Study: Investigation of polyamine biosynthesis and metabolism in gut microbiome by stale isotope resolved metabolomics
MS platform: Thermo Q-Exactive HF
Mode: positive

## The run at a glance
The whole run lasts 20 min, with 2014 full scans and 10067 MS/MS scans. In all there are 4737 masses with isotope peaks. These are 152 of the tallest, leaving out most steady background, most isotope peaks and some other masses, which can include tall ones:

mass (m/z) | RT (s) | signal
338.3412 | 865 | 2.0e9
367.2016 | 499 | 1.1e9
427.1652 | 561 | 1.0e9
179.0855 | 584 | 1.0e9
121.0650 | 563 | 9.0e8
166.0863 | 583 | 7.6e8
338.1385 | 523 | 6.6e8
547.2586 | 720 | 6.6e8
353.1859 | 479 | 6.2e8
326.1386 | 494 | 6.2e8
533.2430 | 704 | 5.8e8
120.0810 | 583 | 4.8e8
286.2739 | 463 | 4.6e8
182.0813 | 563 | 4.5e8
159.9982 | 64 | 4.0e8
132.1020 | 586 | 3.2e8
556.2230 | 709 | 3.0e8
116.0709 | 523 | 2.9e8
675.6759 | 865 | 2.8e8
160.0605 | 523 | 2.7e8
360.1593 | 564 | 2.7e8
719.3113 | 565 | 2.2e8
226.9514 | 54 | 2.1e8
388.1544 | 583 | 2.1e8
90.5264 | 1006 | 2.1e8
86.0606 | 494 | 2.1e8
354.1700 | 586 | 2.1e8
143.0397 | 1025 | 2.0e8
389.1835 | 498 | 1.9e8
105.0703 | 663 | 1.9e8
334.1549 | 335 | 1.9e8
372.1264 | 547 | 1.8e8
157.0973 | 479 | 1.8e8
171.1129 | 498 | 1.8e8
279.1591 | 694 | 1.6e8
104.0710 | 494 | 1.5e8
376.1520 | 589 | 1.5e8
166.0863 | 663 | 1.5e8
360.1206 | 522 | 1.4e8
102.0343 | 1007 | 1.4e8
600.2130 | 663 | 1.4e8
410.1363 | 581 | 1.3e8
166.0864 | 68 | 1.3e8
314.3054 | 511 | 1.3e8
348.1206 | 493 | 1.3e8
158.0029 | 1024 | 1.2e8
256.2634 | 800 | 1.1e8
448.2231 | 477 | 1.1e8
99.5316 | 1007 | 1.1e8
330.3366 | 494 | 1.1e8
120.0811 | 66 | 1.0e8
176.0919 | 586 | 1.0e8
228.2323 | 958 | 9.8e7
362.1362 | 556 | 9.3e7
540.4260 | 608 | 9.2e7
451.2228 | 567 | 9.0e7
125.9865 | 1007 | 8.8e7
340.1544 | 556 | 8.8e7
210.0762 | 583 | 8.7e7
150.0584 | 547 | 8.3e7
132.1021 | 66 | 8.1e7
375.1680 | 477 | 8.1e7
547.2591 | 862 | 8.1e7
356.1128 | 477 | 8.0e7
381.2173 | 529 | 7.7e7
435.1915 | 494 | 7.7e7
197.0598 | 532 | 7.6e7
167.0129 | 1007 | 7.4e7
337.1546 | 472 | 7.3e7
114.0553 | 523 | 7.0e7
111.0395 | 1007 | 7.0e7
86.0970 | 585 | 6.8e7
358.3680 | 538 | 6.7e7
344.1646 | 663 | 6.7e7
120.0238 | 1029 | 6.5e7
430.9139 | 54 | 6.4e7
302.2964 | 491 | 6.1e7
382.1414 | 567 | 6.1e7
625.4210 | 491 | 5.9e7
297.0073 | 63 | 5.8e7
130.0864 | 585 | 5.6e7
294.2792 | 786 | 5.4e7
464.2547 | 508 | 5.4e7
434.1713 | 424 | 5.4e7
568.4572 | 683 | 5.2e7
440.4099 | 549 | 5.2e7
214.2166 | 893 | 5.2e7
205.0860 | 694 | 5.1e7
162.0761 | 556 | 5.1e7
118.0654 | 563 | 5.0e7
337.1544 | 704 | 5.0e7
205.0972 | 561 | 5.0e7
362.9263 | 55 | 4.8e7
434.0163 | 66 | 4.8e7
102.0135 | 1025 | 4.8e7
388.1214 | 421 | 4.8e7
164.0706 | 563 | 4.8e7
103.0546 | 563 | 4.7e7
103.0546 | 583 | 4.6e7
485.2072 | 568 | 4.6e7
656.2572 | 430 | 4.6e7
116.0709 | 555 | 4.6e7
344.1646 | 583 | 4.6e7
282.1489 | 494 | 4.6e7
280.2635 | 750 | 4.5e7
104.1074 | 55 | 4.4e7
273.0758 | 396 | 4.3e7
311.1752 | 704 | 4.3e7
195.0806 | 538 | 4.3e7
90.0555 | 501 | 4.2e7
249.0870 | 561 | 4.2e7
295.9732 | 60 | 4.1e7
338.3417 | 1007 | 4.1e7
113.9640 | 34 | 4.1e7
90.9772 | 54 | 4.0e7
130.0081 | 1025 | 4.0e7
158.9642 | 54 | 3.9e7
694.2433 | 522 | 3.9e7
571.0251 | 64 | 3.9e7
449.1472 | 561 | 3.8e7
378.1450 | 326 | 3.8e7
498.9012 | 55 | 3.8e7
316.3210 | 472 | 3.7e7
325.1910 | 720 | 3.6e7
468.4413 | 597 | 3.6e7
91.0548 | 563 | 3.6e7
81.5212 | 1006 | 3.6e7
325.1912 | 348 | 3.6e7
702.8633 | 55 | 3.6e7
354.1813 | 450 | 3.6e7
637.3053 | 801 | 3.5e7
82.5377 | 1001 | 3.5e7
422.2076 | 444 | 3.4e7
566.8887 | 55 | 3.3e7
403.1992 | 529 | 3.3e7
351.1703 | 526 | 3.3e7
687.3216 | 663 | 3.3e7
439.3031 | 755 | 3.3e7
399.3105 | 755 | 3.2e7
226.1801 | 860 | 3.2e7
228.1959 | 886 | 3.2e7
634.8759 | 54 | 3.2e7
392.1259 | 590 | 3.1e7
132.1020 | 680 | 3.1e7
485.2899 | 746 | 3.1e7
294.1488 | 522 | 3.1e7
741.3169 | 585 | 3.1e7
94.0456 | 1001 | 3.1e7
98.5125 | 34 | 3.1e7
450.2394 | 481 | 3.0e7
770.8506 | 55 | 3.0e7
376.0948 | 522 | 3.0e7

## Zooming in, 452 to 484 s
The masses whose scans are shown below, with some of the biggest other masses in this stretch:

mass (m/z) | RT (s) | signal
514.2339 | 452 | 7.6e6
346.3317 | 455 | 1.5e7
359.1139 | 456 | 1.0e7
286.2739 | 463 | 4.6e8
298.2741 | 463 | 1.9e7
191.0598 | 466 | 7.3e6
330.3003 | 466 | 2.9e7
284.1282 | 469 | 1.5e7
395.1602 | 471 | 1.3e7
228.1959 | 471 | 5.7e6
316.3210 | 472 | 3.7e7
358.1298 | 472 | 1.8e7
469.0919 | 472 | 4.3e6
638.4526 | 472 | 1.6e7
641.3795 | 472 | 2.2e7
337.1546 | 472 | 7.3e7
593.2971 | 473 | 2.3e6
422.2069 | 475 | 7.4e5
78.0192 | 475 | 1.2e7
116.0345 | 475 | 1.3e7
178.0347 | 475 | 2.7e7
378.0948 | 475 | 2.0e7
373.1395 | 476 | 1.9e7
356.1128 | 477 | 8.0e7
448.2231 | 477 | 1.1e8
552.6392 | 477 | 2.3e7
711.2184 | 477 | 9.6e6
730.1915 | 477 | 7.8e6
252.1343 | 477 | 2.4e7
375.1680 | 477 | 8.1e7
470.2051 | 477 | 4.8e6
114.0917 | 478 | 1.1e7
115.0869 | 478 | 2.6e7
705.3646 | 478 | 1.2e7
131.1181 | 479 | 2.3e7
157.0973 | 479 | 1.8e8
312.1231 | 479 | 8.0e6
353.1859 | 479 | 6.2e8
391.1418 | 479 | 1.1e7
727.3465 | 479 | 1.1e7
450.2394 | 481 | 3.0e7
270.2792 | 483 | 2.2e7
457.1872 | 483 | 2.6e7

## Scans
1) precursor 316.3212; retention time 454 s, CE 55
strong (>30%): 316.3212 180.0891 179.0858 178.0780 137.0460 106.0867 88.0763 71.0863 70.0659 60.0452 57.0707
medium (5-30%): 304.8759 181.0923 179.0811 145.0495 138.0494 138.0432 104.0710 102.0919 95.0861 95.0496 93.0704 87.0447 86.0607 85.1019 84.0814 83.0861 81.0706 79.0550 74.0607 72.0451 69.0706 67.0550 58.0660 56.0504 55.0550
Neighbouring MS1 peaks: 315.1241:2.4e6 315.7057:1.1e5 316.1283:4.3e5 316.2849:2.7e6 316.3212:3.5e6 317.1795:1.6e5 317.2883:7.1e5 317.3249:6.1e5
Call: Ion formula probably C19H42NO2+.
Ranked candidates:
0.21 2-[2-hydroxyethyl(pentadecyl)amino]ethanol, CCCCCCCCCCCCCCCN(CCO)CCO as [M+H]+
0.12 Methyl stearate, CCCCCCCCCCCCCCCCCC(=O)OC as [M+NH4]+
0.08 FA 19:0, CCCCCCCCCCCCCCCCCCC(=O)O as [M+NH4]+
0.59 none of these
Peak formulas, by exact mass:
55.0550 = C4H7+
56.0504 = C3H6N+
57.0707 = C4H9+
58.0660 = C3H8N+
60.0452 = C2H6NO+
67.0550 = C5H7+
69.0706 = C5H9+
70.0659 = C4H8N+
71.0863 = C5H11+
72.0451 = C3H6NO+
74.0607 = C3H8NO+
79.0550 = C6H7+
81.0706 = C6H9+
83.0861 = C6H11+
84.0814 = C5H10N+
85.1019 = C6H13+
86.0607 = C4H8NO+
87.0447 = C4H7O2+
88.0763 = C4H10NO+
93.0704 = C7H9+
95.0861 = C7H11+
102.0919 = C5H12NO+
104.0710 = C4H10NO2+
106.0867 = C4H12NO2+
316.3212 = C19H42NO2+ (precursor)

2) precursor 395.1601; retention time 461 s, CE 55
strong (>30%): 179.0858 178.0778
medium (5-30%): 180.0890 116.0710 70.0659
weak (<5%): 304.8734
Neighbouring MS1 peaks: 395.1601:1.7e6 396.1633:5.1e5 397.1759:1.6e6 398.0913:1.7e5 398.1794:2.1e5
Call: Tentatively O=C(NCC(=O)N1CCCC1C(=O)O)OCC1c2ccccc2-c2ccccc21 or a related isomer (C22H22N2O5, [M+H]+). Class: Fluorenes.
Peak formulas, by exact mass:
70.0659 = C4H8N+
116.0710 = C5H10NO2+
178.0778 = C14H10+•
179.0858 = C14H11+

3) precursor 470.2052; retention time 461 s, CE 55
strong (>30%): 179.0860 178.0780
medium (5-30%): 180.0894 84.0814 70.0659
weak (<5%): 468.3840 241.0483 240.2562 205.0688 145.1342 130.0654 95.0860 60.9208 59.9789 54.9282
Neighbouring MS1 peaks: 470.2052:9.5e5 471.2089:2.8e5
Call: Likely formula C26H29N3O4 ([M+Na]+, ion C26H29N3NaO4+). Class: Fluorenes. Another ion of the same compound would help confirm this.
Peak formulas, by exact mass:
70.0659 = C4H8N+
84.0814 = C5H10N+
178.0780 = C14H10+•
179.0860 = C14H11+

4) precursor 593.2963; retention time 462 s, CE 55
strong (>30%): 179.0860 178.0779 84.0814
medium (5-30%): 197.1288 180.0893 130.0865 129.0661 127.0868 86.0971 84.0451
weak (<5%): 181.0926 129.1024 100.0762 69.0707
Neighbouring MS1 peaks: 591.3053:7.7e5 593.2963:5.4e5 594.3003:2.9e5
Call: By mass alone: 130.0865 C6H12NO2+, 129.0661 C5H9N2O2+, 127.0868 C6H11N2O+, 86.0971 C5H12N+, 84.0814 C5H10N+, 84.0451 C4H6NO+.

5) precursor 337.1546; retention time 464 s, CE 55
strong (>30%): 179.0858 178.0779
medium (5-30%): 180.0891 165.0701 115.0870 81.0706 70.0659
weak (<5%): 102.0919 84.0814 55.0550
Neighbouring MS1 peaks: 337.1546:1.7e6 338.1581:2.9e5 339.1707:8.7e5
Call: Likely formula C20H20N2O3 ([M+H]+, ion C20H21N2O3+). Class: Fluorenes.
Ranked candidates:
0.16 O=C(NC1CCCNC1=O)OCC1c2ccccc2-c2ccccc21 as [M+H]+ (in silico)
0.12 NCCCC(NC(=O)OCC1c2ccccc2-c2ccccc21)C(=O)O as [M+H-H2O]+
0.72 none of these
Peak formulas, by exact mass:
70.0659 = C4H8N+
81.0706 = C6H9+
115.0870 = C5H11N2O+
165.0701 = C13H9+
178.0779 = C14H10+•
179.0858 = C14H11+

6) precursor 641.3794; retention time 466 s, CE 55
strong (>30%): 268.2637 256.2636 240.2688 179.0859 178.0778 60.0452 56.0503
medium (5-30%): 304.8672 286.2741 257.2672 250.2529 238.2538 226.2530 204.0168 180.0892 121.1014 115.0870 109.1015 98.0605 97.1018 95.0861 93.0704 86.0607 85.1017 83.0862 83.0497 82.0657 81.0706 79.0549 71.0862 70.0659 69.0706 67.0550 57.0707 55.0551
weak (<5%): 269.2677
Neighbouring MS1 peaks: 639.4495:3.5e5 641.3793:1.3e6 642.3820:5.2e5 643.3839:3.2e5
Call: By mass alone: 121.1014 C9H13+, 115.0870 C5H11N2O+, 109.1015 C8H13+, 98.0605 C5H8NO+, 97.1018 C7H13+, 95.0861 C7H11+, 93.0704 C7H9+, 86.0607 C4H8NO+, 85.1017 C6H13+, 83.0862 C6H11+, 83.0497 C5H7O+, 82.0657 C5H8N+, 81.0706 C6H9+, 79.0549 C6H7+, 71.0862 C5H11+, 70.0659 C4H8N+, 69.0706 C5H9+, 67.0550 C5H7+, 60.0452 C2H6NO+, 56.0503 C3H6N+.

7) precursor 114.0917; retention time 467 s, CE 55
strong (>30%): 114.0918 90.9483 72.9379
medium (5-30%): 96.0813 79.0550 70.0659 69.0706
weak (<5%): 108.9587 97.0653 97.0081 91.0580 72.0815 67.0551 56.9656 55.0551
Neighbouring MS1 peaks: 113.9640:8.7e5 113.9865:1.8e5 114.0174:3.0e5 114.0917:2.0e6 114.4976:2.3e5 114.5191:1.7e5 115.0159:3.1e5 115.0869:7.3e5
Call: Likely formula C6H11NO ([M+H]+, ion C6H12NO+).

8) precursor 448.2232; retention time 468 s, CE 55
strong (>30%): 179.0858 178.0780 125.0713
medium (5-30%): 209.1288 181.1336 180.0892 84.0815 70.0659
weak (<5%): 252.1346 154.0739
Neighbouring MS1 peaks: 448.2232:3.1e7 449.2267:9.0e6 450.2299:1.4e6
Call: Appears at about the same time as scan 3, and together they fit one molecule, C26H29N3O4, as [M+Na]+ there and [M+H]+ here. So this ion is probably C26H30N3O4+.
Ranked candidates for C26H29N3O4 [M+H]+:
0.16 O=C(NCCCCC1NC(=O)C2CCCN2C1=O)OCC1c2ccccc2-c2ccccc21 (in silico)
0.84 none of these
Peak formulas, by exact mass:
70.0659 = C4H8N+
84.0815 = C5H10N+
125.0713 = C6H9N2O+
178.0780 = C14H10+•
179.0858 = C14H11+
181.1336 = C10H17N2O+
209.1288 = C11H17N2O2+

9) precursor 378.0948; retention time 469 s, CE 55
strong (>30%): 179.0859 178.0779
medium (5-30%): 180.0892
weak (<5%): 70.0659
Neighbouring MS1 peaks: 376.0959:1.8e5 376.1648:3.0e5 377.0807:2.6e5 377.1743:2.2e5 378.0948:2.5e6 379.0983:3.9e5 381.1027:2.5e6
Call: Likely formula C19H17NO6 ([M+Na]+, ion C19H17NNaO6+). Class: Fluorenes. Another ion of the same compound would help confirm this.
Peak formulas, by exact mass:
178.0779 = C14H10+•
179.0859 = C14H11+

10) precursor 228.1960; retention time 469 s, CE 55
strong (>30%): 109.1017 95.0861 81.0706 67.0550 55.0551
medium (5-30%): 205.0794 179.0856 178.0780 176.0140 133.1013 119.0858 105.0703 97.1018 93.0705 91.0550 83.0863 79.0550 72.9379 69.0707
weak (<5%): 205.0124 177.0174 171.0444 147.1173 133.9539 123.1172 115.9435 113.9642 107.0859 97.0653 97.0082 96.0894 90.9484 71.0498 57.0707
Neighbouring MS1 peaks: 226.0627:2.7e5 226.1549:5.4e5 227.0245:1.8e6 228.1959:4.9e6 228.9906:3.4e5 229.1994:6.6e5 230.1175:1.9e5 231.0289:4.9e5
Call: Composition C13H26NO2+; not identified further.
Peak formulas, by exact mass:
55.0551 = C4H7+
67.0550 = C5H7+
69.0707 = C5H9+
71.0498 = C4H7O+
79.0550 = C6H7+
81.0706 = C6H9+
83.0863 = C6H11+
91.0550 = C7H7+
93.0705 = C7H9+
95.0861 = C7H11+
97.1018 = C7H13+
105.0703 = C8H9+
107.0859 = C8H11+
109.1017 = C8H13+
119.0858 = C9H11+
123.1172 = C9H15+
133.1013 = C10H13+

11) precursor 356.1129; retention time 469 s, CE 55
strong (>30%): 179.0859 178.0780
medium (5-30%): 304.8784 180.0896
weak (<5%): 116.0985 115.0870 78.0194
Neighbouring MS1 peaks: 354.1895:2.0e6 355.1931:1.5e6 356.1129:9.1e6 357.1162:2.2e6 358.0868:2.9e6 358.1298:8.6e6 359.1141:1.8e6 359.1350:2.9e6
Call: Comes out with scan 9, and together they fit one molecule, C19H17NO6, as [M+Na]+ there and [M+H]+ here. So this ion is probably C19H18NO6+.
Peak formulas, by exact mass:
178.0780 = C14H10+•
179.0859 = C14H11+

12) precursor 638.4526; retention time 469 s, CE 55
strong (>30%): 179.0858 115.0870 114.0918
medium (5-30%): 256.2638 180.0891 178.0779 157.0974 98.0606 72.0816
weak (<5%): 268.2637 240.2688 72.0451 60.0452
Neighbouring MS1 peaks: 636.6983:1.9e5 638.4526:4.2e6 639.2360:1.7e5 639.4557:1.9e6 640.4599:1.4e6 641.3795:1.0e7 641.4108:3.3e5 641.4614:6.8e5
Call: By mass alone: 157.0974 C7H13N2O2+, 115.0870 C5H11N2O+, 114.0918 C6H12NO+, 98.0606 C5H8NO+, 72.0816 C4H10N+.

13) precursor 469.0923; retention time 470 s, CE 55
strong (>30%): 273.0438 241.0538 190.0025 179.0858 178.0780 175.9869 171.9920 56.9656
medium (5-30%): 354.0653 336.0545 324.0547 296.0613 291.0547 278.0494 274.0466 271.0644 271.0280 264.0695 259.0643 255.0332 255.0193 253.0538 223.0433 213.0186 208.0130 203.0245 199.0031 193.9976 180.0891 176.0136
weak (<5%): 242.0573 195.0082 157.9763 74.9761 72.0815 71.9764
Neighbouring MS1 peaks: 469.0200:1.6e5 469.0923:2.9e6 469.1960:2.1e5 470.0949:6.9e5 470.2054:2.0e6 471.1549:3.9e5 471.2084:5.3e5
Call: Reads as calcium adduct ion (CaC15H27NO11S+).

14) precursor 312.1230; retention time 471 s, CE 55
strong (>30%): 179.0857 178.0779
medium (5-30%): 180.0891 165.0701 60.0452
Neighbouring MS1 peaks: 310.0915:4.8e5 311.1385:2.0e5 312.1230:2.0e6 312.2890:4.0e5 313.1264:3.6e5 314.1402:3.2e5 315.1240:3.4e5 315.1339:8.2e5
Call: Composition C18H18NO4+; not identified further.
Peak formulas, by exact mass:
60.0452 = C2H6NO+
165.0701 = C13H9+
178.0779 = C14H10+•
179.0857 = C14H11+

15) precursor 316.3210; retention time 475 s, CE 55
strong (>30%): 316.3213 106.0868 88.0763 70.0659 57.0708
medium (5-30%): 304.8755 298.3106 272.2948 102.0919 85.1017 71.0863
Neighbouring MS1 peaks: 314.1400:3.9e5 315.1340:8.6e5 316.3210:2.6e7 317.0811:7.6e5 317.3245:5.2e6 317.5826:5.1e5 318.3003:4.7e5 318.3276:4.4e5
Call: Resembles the [M+H]+ spectrum of Lauryldiethanolamine (CCCCCCCCCCCCN(CCO)CCO, m/z 274.2741); the precursor differs by +C3H6. So [M+H]+ of C19H41NO2. Reads as C3H6 more (longer chain).
Peak formulas, by exact mass:
57.0708 = C4H9+
70.0659 = C4H8N+
71.0863 = C5H11+
85.1017 = C6H13+
88.0763 = C4H10NO+
102.0919 = C5H12NO+
106.0868 = C4H12NO2+
316.3213 = C19H42NO2+ (precursor)

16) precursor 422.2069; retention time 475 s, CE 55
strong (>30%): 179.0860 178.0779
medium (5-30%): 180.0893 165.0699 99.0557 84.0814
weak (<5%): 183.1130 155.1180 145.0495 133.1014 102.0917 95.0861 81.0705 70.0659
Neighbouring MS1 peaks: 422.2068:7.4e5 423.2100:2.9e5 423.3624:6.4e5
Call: Ranked ion formulas (unconfirmed): C16H32N5O6S+, score 0.17. By mass alone: 99.0557 C4H7N2O+, 84.0814 C5H10N+.

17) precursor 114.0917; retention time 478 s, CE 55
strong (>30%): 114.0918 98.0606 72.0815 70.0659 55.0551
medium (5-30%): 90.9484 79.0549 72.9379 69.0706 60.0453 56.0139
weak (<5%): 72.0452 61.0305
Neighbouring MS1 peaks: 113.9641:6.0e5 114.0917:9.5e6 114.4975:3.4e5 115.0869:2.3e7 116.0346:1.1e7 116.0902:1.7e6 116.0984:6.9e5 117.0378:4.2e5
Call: Composition C6H12NO+; not identified further.
Peak formulas, by exact mass:
55.0551 = C4H7+ loss of C2H5NO
56.0139 = C2H2NO+ loss of C4H10
60.0453 = C2H6NO+ loss of C4H6
69.0706 = C5H9+ loss of CH3NO
70.0659 = C4H8N+ loss of C2H4O
72.0452 = C3H6NO+ loss of C3H6
72.0815 = C4H10N+ loss of C2H2O
79.0549 = C6H7+ loss of H2O + NH3
98.0606 = C5H8NO+ loss of CH4
114.0918 = C6H12NO+ (precursor)

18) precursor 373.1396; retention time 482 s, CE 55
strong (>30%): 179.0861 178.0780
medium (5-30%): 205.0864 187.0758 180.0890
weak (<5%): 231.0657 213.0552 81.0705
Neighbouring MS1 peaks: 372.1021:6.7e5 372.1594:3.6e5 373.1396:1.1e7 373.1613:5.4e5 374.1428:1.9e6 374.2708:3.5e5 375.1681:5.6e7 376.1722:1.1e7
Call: This mass peaks at the same time as that of scan 9, and the two masses fit one molecule, C19H17NO6, as [M+Na]+ there and [M+NH4]+ here. The ion is then C19H21N2O6+.
Ranked candidates for C19H17NO6 [M+NH4]+:
0.17 O=C(O)CCC(=O)NOC(=O)OCC1c2ccccc2-c2ccccc21
0.06 O=C(O)CCC(=O)ONC(=O)OCC1c2ccccc2-c2ccccc21 (in silico)
0.03 O=C(O)CCC(=O)NOC(=O)OCc1cccc2c1Cc1ccccc1-2
0.74 none of these
Peak formulas, by exact mass:
178.0780 = C14H10+•
179.0861 = C14H11+
187.0758 = C12H11O2+
205.0864 = C12H13O3+
213.0552 = C13H9O3+

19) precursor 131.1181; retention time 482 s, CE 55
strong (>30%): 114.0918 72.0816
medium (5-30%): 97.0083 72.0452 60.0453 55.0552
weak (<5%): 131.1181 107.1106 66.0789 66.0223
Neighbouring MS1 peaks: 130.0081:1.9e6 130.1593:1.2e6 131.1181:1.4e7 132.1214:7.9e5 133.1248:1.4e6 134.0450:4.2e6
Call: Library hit: N-acetylputrescine; C6H14N2O; [M+H]+; CC(=O)NCCCCN. Belongs to Organic acids and derivatives > Carboximidic acids and derivatives.
Peak formulas, by exact mass:
55.0552 = C4H7+ loss of C2H8N2O
60.0453 = C2H6NO+ loss of C4H9N
72.0452 = C3H6NO+ loss of C3H9N
72.0816 = C4H10N+ (piece *CCCCN)
114.0918 = C6H12NO+ loss of NH3
131.1181 = C6H15N2O+ (precursor)

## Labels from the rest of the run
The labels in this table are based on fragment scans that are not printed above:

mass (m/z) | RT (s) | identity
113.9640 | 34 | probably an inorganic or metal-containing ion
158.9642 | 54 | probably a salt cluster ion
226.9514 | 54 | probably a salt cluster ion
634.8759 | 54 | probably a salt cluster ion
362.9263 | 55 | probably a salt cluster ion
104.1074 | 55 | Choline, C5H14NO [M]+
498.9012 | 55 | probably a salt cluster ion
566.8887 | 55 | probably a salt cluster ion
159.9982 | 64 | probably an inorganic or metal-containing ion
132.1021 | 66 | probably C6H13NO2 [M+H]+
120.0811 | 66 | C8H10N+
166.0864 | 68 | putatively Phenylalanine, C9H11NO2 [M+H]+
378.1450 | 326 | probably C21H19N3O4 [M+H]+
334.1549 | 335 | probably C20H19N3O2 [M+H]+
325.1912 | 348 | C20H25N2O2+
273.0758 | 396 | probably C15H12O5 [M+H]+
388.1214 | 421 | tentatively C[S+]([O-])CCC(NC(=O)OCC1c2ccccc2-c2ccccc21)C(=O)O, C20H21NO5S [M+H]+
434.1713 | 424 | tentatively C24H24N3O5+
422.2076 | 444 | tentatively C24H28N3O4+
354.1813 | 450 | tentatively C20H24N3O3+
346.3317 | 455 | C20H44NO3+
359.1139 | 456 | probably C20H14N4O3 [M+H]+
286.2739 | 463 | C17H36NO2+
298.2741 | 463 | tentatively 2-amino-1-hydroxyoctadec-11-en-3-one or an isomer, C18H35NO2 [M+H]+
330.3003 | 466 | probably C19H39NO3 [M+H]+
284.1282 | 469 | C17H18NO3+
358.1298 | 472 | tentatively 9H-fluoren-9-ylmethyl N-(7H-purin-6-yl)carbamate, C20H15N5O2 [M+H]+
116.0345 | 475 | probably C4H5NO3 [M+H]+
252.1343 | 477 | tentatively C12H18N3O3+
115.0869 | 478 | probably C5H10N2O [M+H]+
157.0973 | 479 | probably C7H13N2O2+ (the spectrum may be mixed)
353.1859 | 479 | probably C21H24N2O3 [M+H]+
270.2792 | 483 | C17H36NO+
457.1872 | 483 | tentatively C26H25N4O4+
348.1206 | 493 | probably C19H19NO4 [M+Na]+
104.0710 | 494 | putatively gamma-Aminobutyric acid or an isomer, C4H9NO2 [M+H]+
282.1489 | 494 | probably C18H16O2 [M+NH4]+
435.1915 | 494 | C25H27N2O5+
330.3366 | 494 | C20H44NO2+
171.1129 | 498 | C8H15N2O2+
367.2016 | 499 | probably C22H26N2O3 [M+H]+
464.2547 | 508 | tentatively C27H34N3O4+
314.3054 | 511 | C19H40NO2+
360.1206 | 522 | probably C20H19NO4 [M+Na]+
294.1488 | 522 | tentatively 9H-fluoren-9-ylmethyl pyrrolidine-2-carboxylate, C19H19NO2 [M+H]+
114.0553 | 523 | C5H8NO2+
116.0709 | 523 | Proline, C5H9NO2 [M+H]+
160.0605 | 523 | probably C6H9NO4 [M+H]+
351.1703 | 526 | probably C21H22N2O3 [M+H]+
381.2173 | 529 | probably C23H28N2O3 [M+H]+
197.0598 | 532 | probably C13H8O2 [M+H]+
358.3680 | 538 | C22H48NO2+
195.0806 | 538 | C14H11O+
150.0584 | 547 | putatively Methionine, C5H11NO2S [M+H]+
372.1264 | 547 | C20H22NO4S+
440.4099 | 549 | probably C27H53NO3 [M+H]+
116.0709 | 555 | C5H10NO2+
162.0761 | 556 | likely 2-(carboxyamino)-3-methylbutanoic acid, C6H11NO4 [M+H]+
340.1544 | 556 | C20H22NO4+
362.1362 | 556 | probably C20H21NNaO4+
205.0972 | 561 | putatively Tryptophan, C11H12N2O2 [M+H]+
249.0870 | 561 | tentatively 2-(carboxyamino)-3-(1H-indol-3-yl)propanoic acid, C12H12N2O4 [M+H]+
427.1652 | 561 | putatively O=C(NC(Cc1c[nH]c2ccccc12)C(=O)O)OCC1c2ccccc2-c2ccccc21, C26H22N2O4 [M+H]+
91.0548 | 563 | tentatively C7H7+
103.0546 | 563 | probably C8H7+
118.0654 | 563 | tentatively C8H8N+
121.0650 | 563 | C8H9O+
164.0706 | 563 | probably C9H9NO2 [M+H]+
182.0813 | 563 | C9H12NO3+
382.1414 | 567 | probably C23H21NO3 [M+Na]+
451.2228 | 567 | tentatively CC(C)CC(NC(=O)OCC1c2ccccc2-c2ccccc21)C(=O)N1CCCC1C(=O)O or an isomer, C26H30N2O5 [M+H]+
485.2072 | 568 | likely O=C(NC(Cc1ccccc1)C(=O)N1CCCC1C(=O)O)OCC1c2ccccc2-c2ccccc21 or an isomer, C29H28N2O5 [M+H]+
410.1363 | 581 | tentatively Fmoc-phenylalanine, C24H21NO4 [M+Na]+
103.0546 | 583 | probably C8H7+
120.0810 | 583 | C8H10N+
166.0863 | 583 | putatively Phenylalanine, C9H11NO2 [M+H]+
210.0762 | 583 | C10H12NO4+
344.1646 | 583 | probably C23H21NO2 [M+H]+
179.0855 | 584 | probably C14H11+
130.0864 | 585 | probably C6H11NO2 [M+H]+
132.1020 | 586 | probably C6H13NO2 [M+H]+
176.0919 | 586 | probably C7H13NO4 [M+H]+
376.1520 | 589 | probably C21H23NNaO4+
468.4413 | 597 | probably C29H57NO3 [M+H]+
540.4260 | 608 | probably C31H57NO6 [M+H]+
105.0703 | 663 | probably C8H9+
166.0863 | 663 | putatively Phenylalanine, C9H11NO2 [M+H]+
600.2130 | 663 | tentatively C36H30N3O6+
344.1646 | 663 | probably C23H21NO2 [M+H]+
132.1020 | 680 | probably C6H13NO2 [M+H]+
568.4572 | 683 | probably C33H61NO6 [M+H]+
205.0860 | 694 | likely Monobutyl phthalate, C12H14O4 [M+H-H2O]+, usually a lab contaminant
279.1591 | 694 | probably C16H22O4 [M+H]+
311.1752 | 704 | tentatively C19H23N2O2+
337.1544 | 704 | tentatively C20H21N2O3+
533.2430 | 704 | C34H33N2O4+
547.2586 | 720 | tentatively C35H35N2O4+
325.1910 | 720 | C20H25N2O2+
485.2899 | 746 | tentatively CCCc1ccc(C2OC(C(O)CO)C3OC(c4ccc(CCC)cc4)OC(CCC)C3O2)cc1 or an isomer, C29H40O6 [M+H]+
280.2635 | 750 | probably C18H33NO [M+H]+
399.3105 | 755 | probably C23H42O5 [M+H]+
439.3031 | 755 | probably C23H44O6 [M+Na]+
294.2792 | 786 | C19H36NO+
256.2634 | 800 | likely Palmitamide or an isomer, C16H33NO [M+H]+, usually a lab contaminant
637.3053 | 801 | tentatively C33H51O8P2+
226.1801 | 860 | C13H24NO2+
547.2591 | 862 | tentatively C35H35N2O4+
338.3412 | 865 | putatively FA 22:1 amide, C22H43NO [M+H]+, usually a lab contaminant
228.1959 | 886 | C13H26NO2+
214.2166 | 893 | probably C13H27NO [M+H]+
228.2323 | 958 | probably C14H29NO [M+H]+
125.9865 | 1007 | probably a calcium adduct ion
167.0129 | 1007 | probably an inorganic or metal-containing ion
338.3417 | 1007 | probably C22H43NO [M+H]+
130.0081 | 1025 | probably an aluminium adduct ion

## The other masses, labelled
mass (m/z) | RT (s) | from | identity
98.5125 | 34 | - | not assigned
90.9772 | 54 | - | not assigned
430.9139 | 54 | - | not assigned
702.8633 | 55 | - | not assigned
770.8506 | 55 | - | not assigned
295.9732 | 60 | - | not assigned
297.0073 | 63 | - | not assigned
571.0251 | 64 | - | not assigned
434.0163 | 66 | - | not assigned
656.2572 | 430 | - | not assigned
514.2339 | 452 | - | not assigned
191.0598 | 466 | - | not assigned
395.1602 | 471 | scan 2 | tentatively O=C(NCC(=O)N1CCCC1C(=O)O)OCC1c2ccccc2-c2ccccc21 or an isomer, C22H22N2O5 [M+H]+
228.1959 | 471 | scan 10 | C13H26NO2+
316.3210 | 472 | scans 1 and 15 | probably C19H41NO2 [M+H]+
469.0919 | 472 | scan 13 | probably a calcium adduct ion
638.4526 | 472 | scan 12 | not assigned
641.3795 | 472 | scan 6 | not assigned
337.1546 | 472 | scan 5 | probably C20H20N2O3 [M+H]+
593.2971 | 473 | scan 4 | not assigned
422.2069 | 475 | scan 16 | not assigned
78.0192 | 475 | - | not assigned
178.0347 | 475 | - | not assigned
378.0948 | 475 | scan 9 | probably C19H17NO6 [M+Na]+
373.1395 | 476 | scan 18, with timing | probably [M+NH4]+ of the molecule that gives 378.0948 (C19H17NO6)
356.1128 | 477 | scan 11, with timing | probably [M+H]+ of the molecule that gives 378.0948 (C19H17NO6)
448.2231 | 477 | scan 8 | probably C26H29N3O4 [M+H]+
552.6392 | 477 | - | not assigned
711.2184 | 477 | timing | probably [2M+H]+ of the molecule that gives 378.0948 (C19H17NO6)
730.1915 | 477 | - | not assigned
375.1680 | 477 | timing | probably [M+Na]+ of the molecule that gives 353.1859 (C21H24N2O3)
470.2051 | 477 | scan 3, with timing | probably [M+Na]+ of the molecule that gives 448.2231 (C26H29N3O4)
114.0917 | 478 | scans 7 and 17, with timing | probably [M+H-NH3]+ of the molecule that gives 131.1181 (putatively N-acetylputrescine)
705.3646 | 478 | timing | probably [2M+H]+ of the molecule that gives 353.1859 (C21H24N2O3)
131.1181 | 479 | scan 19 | putatively N-acetylputrescine, C6H14N2O [M+H]+
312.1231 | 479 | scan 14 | C18H18NO4+
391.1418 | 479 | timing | probably [M+K]+ of the molecule that gives 353.1859 (C21H24N2O3)
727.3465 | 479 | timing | probably [2M+Na]+ of the molecule that gives 353.1859 (C21H24N2O3)
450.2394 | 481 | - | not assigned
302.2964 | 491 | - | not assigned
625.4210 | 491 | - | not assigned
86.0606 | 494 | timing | probably [M+H-H2O]+ of the molecule that gives 104.0710 (putatively gamma-Aminobutyric acid or an isomer)
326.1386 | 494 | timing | probably [M+H]+ of the molecule that gives 348.1206 (C19H19NO4)
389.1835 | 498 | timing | probably [M+Na]+ of the molecule that gives 367.2016 (C22H26N2O3)
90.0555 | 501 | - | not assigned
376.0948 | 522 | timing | probably [M+K]+ of the molecule that gives 360.1206 (C20H19NO4)
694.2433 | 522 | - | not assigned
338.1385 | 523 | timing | probably [M+H]+ of the molecule that gives 360.1206 (C20H19NO4)
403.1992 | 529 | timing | probably [M+Na]+ of the molecule that gives 381.2173 (C23H28N2O3)
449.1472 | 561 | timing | probably [M+Na]+ of the molecule that gives 427.1652 (C26H22N2O4)
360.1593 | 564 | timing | probably [M+H]+ of the molecule that gives 382.1414 (C23H21NO3)
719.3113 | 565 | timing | probably [2M+H]+ of the molecule that gives 382.1414 (C23H21NO3)
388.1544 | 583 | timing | probably [M+H]+ of the molecule that gives 410.1363 (tentatively Fmoc-phenylalanine)
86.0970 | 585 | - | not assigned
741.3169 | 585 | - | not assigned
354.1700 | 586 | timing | probably [M+H]+ of the molecule that gives 376.1520 (C21H23NO4)
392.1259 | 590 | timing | probably [M+K]+ of the molecule that gives 376.1520 (C21H23NO4)
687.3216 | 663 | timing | probably [2M+H]+ of the molecule that gives 344.1646 (C23H21NO2)
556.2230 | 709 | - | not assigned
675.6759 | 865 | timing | probably [2M+H]+ of the molecule that gives 338.3412 (putatively FA 22:1 amide), usually a lab contaminant
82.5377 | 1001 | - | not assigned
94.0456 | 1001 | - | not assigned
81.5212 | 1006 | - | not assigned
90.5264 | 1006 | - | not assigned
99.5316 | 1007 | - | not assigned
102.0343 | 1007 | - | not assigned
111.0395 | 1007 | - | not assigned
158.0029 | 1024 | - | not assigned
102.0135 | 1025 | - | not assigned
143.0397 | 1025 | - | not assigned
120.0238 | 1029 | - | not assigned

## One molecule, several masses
- At 475 s, 4 masses probably come from one molecule, C19H17NO6: 378.0948 [M+Na]+, 356.1128 [M+H]+, 373.1395 [M+NH4]+ and 711.2184 [2M+H]+.
- At 477 s, 2 masses probably come from one molecule, C26H29N3O4: 448.2231 [M+H]+ and 470.2051 [M+Na]+.
- At 479 s, 2 masses probably come from one molecule, putatively N-acetylputrescine (C6H14N2O): 131.1181 [M+H]+ and 114.0917 [M+H-NH3]+.
- At 479 s, 5 masses probably come from one molecule, C21H24N2O3: 353.1859 [M+H]+, 375.1680 [M+Na]+, 391.1418 [M+K]+, 705.3646 [2M+H]+ and 727.3465 [2M+Na]+.
- At 493 s, 2 masses probably come from one molecule, C19H19NO4: 348.1206 [M+Na]+ and 326.1386 [M+H]+.
- At 494 s, 2 masses probably come from one molecule, putatively gamma-Aminobutyric acid or an isomer (C4H9NO2): 104.0710 [M+H]+ and 86.0606 [M+H-H2O]+.
- At 499 s, 2 masses probably come from one molecule, C22H26N2O3: 367.2016 [M+H]+ and 389.1835 [M+Na]+.
- At 522 s, 3 masses probably come from one molecule, C20H19NO4: 360.1206 [M+Na]+, 338.1385 [M+H]+ and 376.0948 [M+K]+.
- At 529 s, 2 masses probably come from one molecule, C23H28N2O3: 381.2173 [M+H]+ and 403.1992 [M+Na]+.
- At 561 s, 2 masses probably come from one molecule, putatively O=C(NC(Cc1c[nH]c2ccccc12)C(=O)O)OCC1c2ccccc2-c2ccccc21 (C26H22N2O4): 427.1652 [M+H]+ and 449.1472 [M+Na]+.
- At 567 s, 3 masses probably come from one molecule, C23H21NO3: 382.1414 [M+Na]+, 360.1593 [M+H]+ and 719.3113 [2M+H]+.
- At 581 s, 2 masses probably come from one molecule, tentatively Fmoc-phenylalanine (C24H21NO4): 410.1363 [M+Na]+ and 388.1544 [M+H]+.
- At 589 s, 3 masses probably come from one molecule, C21H23NO4: 376.1520 [M+Na]+, 354.1700 [M+H]+ and 392.1259 [M+K]+.
- At 663 s, 2 masses probably come from one molecule, C23H21NO2: 344.1646 [M+H]+ and 687.3216 [2M+H]+.
- At 865 s, 2 masses probably come from one molecule, putatively FA 22:1 amide (C22H43NO), usually a lab contaminant: 338.3412 [M+H]+ and 675.6759 [2M+H]+.